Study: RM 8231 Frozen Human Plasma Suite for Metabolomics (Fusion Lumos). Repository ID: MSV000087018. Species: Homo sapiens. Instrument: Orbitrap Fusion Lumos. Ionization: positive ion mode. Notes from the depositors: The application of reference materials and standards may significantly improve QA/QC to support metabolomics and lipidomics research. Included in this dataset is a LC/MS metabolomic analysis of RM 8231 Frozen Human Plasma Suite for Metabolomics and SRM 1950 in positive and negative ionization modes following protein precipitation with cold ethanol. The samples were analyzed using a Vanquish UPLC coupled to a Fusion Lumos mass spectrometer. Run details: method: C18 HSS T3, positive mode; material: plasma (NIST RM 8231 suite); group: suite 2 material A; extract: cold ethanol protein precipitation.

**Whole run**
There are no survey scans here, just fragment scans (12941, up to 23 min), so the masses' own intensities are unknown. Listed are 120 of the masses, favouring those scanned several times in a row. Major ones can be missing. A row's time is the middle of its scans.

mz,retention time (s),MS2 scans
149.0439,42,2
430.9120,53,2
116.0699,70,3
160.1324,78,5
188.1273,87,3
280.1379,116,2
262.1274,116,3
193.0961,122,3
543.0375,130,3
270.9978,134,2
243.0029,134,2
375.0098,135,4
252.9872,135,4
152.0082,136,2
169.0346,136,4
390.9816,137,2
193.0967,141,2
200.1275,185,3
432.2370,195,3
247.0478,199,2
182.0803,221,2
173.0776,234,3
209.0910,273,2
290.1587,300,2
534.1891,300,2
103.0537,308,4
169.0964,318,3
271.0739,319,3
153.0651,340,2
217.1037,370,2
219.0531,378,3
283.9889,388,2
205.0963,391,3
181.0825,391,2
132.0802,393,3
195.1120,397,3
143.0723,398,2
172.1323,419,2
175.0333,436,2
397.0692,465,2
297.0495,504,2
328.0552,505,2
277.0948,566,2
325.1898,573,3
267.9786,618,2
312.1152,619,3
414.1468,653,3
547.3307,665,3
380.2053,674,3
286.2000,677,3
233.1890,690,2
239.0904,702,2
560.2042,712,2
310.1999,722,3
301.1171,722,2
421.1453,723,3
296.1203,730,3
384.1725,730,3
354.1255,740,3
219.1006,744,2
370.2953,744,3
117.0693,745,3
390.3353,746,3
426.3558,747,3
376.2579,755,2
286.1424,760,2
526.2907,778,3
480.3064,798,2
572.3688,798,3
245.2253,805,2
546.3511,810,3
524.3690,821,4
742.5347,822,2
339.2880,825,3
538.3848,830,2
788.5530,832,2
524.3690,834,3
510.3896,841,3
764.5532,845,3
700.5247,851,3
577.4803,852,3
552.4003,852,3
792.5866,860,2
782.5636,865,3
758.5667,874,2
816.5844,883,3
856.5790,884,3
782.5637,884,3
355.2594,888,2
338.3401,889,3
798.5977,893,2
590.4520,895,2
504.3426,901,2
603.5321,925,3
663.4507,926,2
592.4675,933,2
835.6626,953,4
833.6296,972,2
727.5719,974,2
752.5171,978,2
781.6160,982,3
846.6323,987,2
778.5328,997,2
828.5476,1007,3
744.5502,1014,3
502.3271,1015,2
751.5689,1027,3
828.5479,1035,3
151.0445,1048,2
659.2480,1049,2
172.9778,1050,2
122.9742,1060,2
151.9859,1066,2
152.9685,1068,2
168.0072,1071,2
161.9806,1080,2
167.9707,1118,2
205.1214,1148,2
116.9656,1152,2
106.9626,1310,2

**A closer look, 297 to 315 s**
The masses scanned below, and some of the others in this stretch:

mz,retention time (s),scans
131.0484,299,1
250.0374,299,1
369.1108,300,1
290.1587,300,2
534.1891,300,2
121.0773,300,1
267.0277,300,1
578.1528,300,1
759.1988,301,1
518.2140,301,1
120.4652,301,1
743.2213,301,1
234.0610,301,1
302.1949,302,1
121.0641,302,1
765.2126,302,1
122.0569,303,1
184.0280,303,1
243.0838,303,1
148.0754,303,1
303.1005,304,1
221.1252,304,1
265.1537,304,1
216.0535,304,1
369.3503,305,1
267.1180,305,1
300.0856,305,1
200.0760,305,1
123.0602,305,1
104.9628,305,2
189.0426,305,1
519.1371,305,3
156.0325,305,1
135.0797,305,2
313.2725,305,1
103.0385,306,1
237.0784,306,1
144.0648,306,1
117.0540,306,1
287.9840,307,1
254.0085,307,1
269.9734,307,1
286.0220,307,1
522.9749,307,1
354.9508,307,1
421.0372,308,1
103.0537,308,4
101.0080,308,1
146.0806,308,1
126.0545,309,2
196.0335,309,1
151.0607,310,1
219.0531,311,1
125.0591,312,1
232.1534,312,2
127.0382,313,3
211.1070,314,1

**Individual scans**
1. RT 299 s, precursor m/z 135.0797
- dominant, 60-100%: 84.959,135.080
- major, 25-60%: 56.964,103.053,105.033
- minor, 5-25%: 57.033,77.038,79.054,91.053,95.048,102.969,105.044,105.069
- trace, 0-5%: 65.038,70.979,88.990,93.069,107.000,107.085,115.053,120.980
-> Ion C9H11O+, likely [M+H]+ of C9H10O; structure open. (p = 0.88).
Fragment ions: m/z 135.080 precursor; m/z 105.069 C8H9+ loss of CH2O; m/z 105.033 C7H5O+ loss of C2H6; m/z 103.053 C8H7+ loss of CH4O; m/z 95.048 C6H7O+ loss of C3H4; m/z 93.069 C7H9+ loss of C2H2O; m/z 91.053 C7H7+ loss of C2H4O; m/z 79.054 C6H7+ loss of C3H4O; m/z 77.038 C6H5+ loss of C3H6O; m/z 57.033 C3H5O+ loss of C6H6
Chance of each structure for C9H10O [M+H]+: 1-methoxyethenylbenzene, C=C(OC)c1ccccc1 0.49; 1-methoxycubane, COC12C3C4C5C3C1C5C42 0.09; 4-(methoxymethyl)cyclohepta-1,2,4,6-tetraene, COCC1=CC=CC=C=C1 0.06; none of these 0.36

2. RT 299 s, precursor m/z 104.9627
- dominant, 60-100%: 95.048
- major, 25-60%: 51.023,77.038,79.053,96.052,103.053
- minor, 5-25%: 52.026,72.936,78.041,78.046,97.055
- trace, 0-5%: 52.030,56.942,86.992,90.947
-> Probably not a sample metabolite as such: iron adduct ion, FeCH5O2+. This scan alone may not settle the call. (p = 0.95)

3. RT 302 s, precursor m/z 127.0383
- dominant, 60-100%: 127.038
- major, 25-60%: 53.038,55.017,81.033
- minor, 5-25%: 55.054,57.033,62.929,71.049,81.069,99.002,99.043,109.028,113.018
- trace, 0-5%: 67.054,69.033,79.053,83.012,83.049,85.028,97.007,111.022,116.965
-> The ion is C6H7O3+. (p = 0.99).
Fragment ions: m/z 127.038 precursor; m/z 109.028 C6H5O2+ loss of H2O; m/z 99.043 C5H7O2+ loss of CO; m/z 85.028 C4H5O2+ loss of C2H2O; m/z 83.049 C5H7O+ loss of CO2; m/z 83.012 C4H3O2+ loss of C2H4O; m/z 81.033 C5H5O+ loss of CH2O2; m/z 71.049 C4H7O+ loss of C2O2; m/z 69.033 C4H5O+ loss of C2H2O2; m/z 57.033 C3H5O+ loss of C3H2O2; m/z 55.054 C4H7+ loss of C2O3; m/z 55.017 C3H3O+ loss of C3H4O2; m/z 53.038 C4H5+ loss of C2H2O3

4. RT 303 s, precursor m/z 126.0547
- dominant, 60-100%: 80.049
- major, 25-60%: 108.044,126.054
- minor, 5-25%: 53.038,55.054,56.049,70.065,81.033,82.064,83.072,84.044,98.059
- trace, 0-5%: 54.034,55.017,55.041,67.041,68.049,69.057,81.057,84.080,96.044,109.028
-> The ion is C6H8NO2+. (p = 1.00).
Fragment ions: m/z 126.054 precursor; m/z 108.044 C6H6NO+ loss of H2O; m/z 98.059 C5H8NO+ loss of CO; m/z 84.044 C4H6NO+ loss of C2H2O; m/z 82.064 C5H8N+ loss of CO2; m/z 81.033 C5H5O+ loss of CH3NO; m/z 80.049 C5H6N+ loss of CH2O2; m/z 70.065 C4H8N+ loss of C2O2; m/z 56.049 C3H6N+ loss of C3H2O2; m/z 55.054 C4H7+ loss of C2HNO2; m/z 55.017 C3H3O+ loss of C3H5NO; m/z 53.038 C4H5+ loss of C2H3NO2

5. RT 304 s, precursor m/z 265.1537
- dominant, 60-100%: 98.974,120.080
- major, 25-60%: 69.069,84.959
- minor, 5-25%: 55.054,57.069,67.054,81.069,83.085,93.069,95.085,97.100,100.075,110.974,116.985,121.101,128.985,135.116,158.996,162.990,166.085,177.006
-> Ion C14H21N2O3+, likely [M+H]+ of C14H20N2O3; structure open. This scan alone may not settle the call. (p = 0.90).
Fragment ions: m/z 166.085 C9H12NO2+ loss of C5H9NO; m/z 135.116 C10H15+; m/z 121.101 C9H13+; m/z 120.080 C8H10N+; m/z 100.075 C5H10NO+; m/z 97.100 C7H13+; m/z 95.085 C7H11+; m/z 93.069 C7H9+; m/z 83.085 C6H11+; m/z 81.069 C6H9+; m/z 69.069 C5H9+; m/z 67.054 C5H7+; m/z 57.069 C4H9+; m/z 55.054 C4H7+
Chance of each structure for C14H20N2O3 [M+H]+: 2-(5-aminopentanoylamino)-3-phenylpropanoic acid, NCCCCC(=O)NC(Cc1ccccc1)C(=O)O 0.27; 2-(4-aminopentanoylamino)-3-phenylpropanoic acid, CC(N)CCC(=O)NC(Cc1ccccc1)C(=O)O 0.25; 2-[(4-amino-2-methylbutanoyl)amino]-3-phenylpropanoic acid, CC(CCN)C(=O)NC(Cc1ccccc1)C(=O)O 0.04; none of these 0.44

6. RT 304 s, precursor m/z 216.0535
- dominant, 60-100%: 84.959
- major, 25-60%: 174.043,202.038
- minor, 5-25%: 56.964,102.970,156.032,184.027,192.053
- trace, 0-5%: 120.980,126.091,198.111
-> Probably not a sample metabolite as such: calcium adduct ion, CaC7H14NO4+. (p = 0.63)

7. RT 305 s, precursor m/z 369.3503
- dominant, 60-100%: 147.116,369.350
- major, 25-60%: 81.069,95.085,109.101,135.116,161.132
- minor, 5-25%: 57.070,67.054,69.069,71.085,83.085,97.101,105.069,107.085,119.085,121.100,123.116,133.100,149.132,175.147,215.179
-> The ion is C27H45+. (p = 1.00).
Fragment ions: m/z 369.350 precursor; m/z 215.179 C16H23+; m/z 175.147 C13H19+; m/z 161.132 C12H17+; m/z 149.132 C11H17+; m/z 147.116 C11H15+; m/z 135.116 C10H15+; m/z 133.100 C10H13+; m/z 123.116 C9H15+; m/z 121.100 C9H13+; m/z 119.085 C9H11+; m/z 109.101 C8H13+; m/z 107.085 C8H11+; m/z 105.069 C8H9+; m/z 97.101 C7H13+; m/z 95.085 C7H11+; m/z 83.085 C6H11+; m/z 81.069 C6H9+; m/z 71.085 C5H11+; m/z 69.069 C5H9+; m/z 67.054 C5H7+; m/z 57.070 C4H9+

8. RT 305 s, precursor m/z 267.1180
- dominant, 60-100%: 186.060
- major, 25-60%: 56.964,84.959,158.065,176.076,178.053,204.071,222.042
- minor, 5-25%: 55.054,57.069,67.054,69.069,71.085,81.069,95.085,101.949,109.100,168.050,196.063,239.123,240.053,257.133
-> Neutral losses: CO to 239.123. Fragments with one fitting formula: 109.100 C8H13+, 95.085 C7H11+, 81.069 C6H9+, 71.085 C5H11+, 69.069 C5H9+, 67.054 C5H7+, 57.069 C4H9+, 55.054 C4H7+.

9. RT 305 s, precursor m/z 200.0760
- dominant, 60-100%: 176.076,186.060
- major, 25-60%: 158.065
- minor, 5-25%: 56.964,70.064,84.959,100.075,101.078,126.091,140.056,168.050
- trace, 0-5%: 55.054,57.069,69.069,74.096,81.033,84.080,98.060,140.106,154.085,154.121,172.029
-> Neutral losses: C2H2O to 158.065.

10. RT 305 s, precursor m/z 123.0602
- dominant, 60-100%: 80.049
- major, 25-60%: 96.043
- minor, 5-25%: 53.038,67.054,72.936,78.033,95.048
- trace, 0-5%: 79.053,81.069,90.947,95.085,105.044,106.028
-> Unassigned.

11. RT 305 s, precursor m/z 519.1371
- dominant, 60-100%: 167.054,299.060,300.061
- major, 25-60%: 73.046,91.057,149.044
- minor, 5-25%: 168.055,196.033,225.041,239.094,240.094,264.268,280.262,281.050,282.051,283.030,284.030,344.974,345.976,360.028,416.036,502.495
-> Fragments with one fitting formula: 149.044 C5H9O5+.

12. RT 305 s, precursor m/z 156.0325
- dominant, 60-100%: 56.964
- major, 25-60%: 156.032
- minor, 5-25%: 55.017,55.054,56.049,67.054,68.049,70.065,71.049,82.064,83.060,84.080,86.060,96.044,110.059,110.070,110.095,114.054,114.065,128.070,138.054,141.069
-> Fragments with one fitting formula: 110.059 C6H8NO+, 96.044 C5H6NO+, 68.049 C4H6N+, 67.054 C5H7+.

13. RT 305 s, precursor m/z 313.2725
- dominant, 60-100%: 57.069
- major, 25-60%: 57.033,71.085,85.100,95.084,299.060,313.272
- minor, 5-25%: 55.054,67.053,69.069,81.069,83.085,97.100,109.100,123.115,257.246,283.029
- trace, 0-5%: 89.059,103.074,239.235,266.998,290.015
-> [M+H-H2O]+ of MG 16:0, C19H38O4. (p = 0.91).
Fragment ions: m/z 313.272 precursor; m/z 257.246 C16H33O2+ loss of C3H4O; m/z 123.115 C9H15+; m/z 109.100 C8H13+; m/z 103.074 C5H11O2+; m/z 97.100 C7H13+; m/z 95.084 C7H11+; m/z 85.100 C6H13+; m/z 83.085 C6H11+; m/z 81.069 C6H9+; m/z 71.085 C5H11+; m/z 69.069 C5H9+; m/z 67.053 C5H7+; m/z 57.069 C4H9+; m/z 57.033 C3H5O+; m/z 55.054 C4H7+

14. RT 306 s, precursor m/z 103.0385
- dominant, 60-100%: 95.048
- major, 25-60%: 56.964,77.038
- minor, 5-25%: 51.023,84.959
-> Tentative composition C4H7O3+. This spectrum alone may not be enough to confirm it. Much of the strong signal is not assigned to this ion.

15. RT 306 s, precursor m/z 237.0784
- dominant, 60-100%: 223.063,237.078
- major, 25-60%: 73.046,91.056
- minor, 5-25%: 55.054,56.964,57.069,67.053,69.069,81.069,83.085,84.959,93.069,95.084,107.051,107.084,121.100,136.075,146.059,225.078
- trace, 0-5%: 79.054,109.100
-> Reads as siloxane background ion. (p = 0.95)

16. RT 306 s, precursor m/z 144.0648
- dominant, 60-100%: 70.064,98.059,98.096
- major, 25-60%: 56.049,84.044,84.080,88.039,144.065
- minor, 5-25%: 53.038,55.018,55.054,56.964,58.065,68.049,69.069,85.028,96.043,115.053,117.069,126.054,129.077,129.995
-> The ion is C6H10NO3+. (p = 0.95).
Fragment ions: m/z 144.065 precursor; m/z 126.054 C6H8NO2+ loss of H2O; m/z 98.059 C5H8NO+ loss of CH2O2; m/z 96.043 C5H6NO+ loss of CH4O2; m/z 88.039 C3H6NO2+ loss of C3H4O; m/z 85.028 C4H5O2+ loss of C2H5NO; m/z 84.044 C4H6NO+ loss of C2H4O2; m/z 70.064 C4H8N+ loss of C2H2O3; m/z 69.069 C5H9+ loss of CHNO3; m/z 68.049 C4H6N+ loss of C2H4O3; m/z 58.065 C3H8N+ loss of C3H2O3; m/z 56.049 C3H6N+ loss of C3H4O3; m/z 55.054 C4H7+ loss of C2H3NO3; m/z 55.018 C3H3O+ loss of C3H7NO2; m/z 53.038 C4H5+ loss of C2H5NO3

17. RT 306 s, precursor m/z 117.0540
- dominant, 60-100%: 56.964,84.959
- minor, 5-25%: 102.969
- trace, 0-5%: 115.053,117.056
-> Tentative composition C5H9O3+. This spectrum alone may not be enough to confirm it. Much of the strong signal is not assigned to this ion.

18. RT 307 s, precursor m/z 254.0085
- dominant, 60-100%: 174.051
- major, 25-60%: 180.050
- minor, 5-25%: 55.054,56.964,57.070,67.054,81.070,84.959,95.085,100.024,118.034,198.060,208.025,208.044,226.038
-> Tentative composition C8H9NNaO5S+. (p = 0.56).
Fragment ions: m/z 174.051 C8H9NNaO2+ loss of SO3; m/z 81.070 C6H9+; m/z 67.054 C5H7+; m/z 55.054 C4H7+

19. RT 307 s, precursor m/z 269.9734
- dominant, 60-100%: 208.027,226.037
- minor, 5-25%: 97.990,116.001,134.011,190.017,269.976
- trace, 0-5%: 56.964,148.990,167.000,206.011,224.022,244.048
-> Reads as metal adduct ion. (p = 0.67)

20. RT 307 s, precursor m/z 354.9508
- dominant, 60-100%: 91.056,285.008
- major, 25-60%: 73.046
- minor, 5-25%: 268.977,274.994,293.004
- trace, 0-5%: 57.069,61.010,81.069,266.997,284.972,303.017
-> Reads as siloxane background ion. (p = 0.95)

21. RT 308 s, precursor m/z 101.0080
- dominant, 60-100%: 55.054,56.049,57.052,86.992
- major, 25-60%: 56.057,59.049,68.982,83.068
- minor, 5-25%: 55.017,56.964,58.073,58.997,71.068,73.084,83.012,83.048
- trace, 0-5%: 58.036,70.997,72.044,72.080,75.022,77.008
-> Probably not a sample metabolite as such: magnesium adduct ion, MgC2H5O3+. This scan alone may not settle the call. (p = 0.95)

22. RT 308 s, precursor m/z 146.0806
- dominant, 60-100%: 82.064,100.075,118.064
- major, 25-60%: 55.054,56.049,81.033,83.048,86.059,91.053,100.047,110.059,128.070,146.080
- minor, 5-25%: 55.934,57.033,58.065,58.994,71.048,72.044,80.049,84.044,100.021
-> Tentative composition C6H12NO3+. (p = 0.51).
Fragment ions: m/z 146.080 precursor; m/z 128.070 C6H10NO2+ loss of H2O; m/z 110.059 C6H8NO+ loss of 2 H2O; m/z 100.075 C5H10NO+ loss of CH2O2; m/z 86.059 C4H8NO+ loss of C2H4O2; m/z 84.044 C4H6NO+ loss of C2H6O2; m/z 83.048 C5H7O+ loss of CH5NO2; m/z 82.064 C5H8N+ loss of CH2O2 + H2O; m/z 81.033 C5H5O+; m/z 80.049 C5H6N+; m/z 72.044 C3H6NO+ loss of C3H6O2; m/z 71.048 C4H7O+ loss of C2H5NO2; m/z 58.065 C3H8N+ loss of C3H4O3; m/z 57.033 C3H5O+ loss of C3H7NO2; m/z 56.049 C3H6N+ loss of C3H6O3; m/z 55.054 C4H7+ loss of C2H5NO3

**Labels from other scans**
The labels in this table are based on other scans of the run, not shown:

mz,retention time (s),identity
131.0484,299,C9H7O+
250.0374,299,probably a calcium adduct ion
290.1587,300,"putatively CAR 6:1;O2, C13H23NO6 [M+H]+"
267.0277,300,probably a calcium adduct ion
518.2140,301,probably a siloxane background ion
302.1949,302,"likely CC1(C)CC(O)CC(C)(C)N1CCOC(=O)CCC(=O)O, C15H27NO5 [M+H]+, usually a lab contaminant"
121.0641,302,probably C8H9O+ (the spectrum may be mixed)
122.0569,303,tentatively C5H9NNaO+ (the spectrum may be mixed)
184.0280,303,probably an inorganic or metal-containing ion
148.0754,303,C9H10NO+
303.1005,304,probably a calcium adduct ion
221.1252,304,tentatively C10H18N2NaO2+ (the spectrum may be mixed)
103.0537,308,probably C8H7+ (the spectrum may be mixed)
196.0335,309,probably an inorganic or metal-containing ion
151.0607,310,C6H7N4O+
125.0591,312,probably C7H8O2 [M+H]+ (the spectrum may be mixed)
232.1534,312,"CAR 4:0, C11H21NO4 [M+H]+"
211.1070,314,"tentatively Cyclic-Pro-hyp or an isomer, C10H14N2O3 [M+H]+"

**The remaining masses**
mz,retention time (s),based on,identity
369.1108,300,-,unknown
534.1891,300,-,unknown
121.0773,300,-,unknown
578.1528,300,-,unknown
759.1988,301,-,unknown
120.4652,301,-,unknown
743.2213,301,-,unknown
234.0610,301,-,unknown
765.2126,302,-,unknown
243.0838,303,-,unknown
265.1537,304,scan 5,probably C14H20N2O3 [M+H]+
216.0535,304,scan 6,probably a calcium adduct ion
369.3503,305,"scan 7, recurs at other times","C27H45+ (perhaps background, or a peak's tail)"
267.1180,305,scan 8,unknown
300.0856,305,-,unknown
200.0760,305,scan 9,unknown
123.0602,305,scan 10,unknown
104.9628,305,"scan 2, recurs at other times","probably an iron adduct ion (perhaps background, or a peak's tail)"
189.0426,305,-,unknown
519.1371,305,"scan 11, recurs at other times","unknown (perhaps background, or a peak's tail)"
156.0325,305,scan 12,unknown
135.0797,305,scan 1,probably C9H10O [M+H]+
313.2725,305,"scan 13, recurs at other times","MG 16:0, C19H38O4 [M+H-H2O]+ (perhaps background, or a peak's tail)"
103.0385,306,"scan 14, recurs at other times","tentatively C4H7O3+ (the spectrum may be mixed) (perhaps background, or a peak's tail)"
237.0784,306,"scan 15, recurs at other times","probably a siloxane background ion (perhaps background, or a peak's tail)"
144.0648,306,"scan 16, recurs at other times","C6H10NO3+ (perhaps background, or a peak's tail)"
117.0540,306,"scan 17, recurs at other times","tentatively C5H9O3+ (the spectrum may be mixed) (perhaps background, or a peak's tail)"
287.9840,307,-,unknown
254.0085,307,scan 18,tentatively C8H9NNaO5S+
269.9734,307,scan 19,probably a metal adduct ion
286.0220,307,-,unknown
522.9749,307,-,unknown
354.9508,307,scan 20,probably a siloxane background ion
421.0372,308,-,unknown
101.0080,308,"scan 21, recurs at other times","probably a magnesium adduct ion (perhaps background, or a peak's tail)"
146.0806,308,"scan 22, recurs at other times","tentatively C6H12NO3+ (perhaps background, or a peak's tail)"
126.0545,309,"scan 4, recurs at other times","C6H8NO2+ (perhaps background, or a peak's tail)"
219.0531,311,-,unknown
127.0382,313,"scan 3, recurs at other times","C6H7O3+ (perhaps background, or a peak's tail)"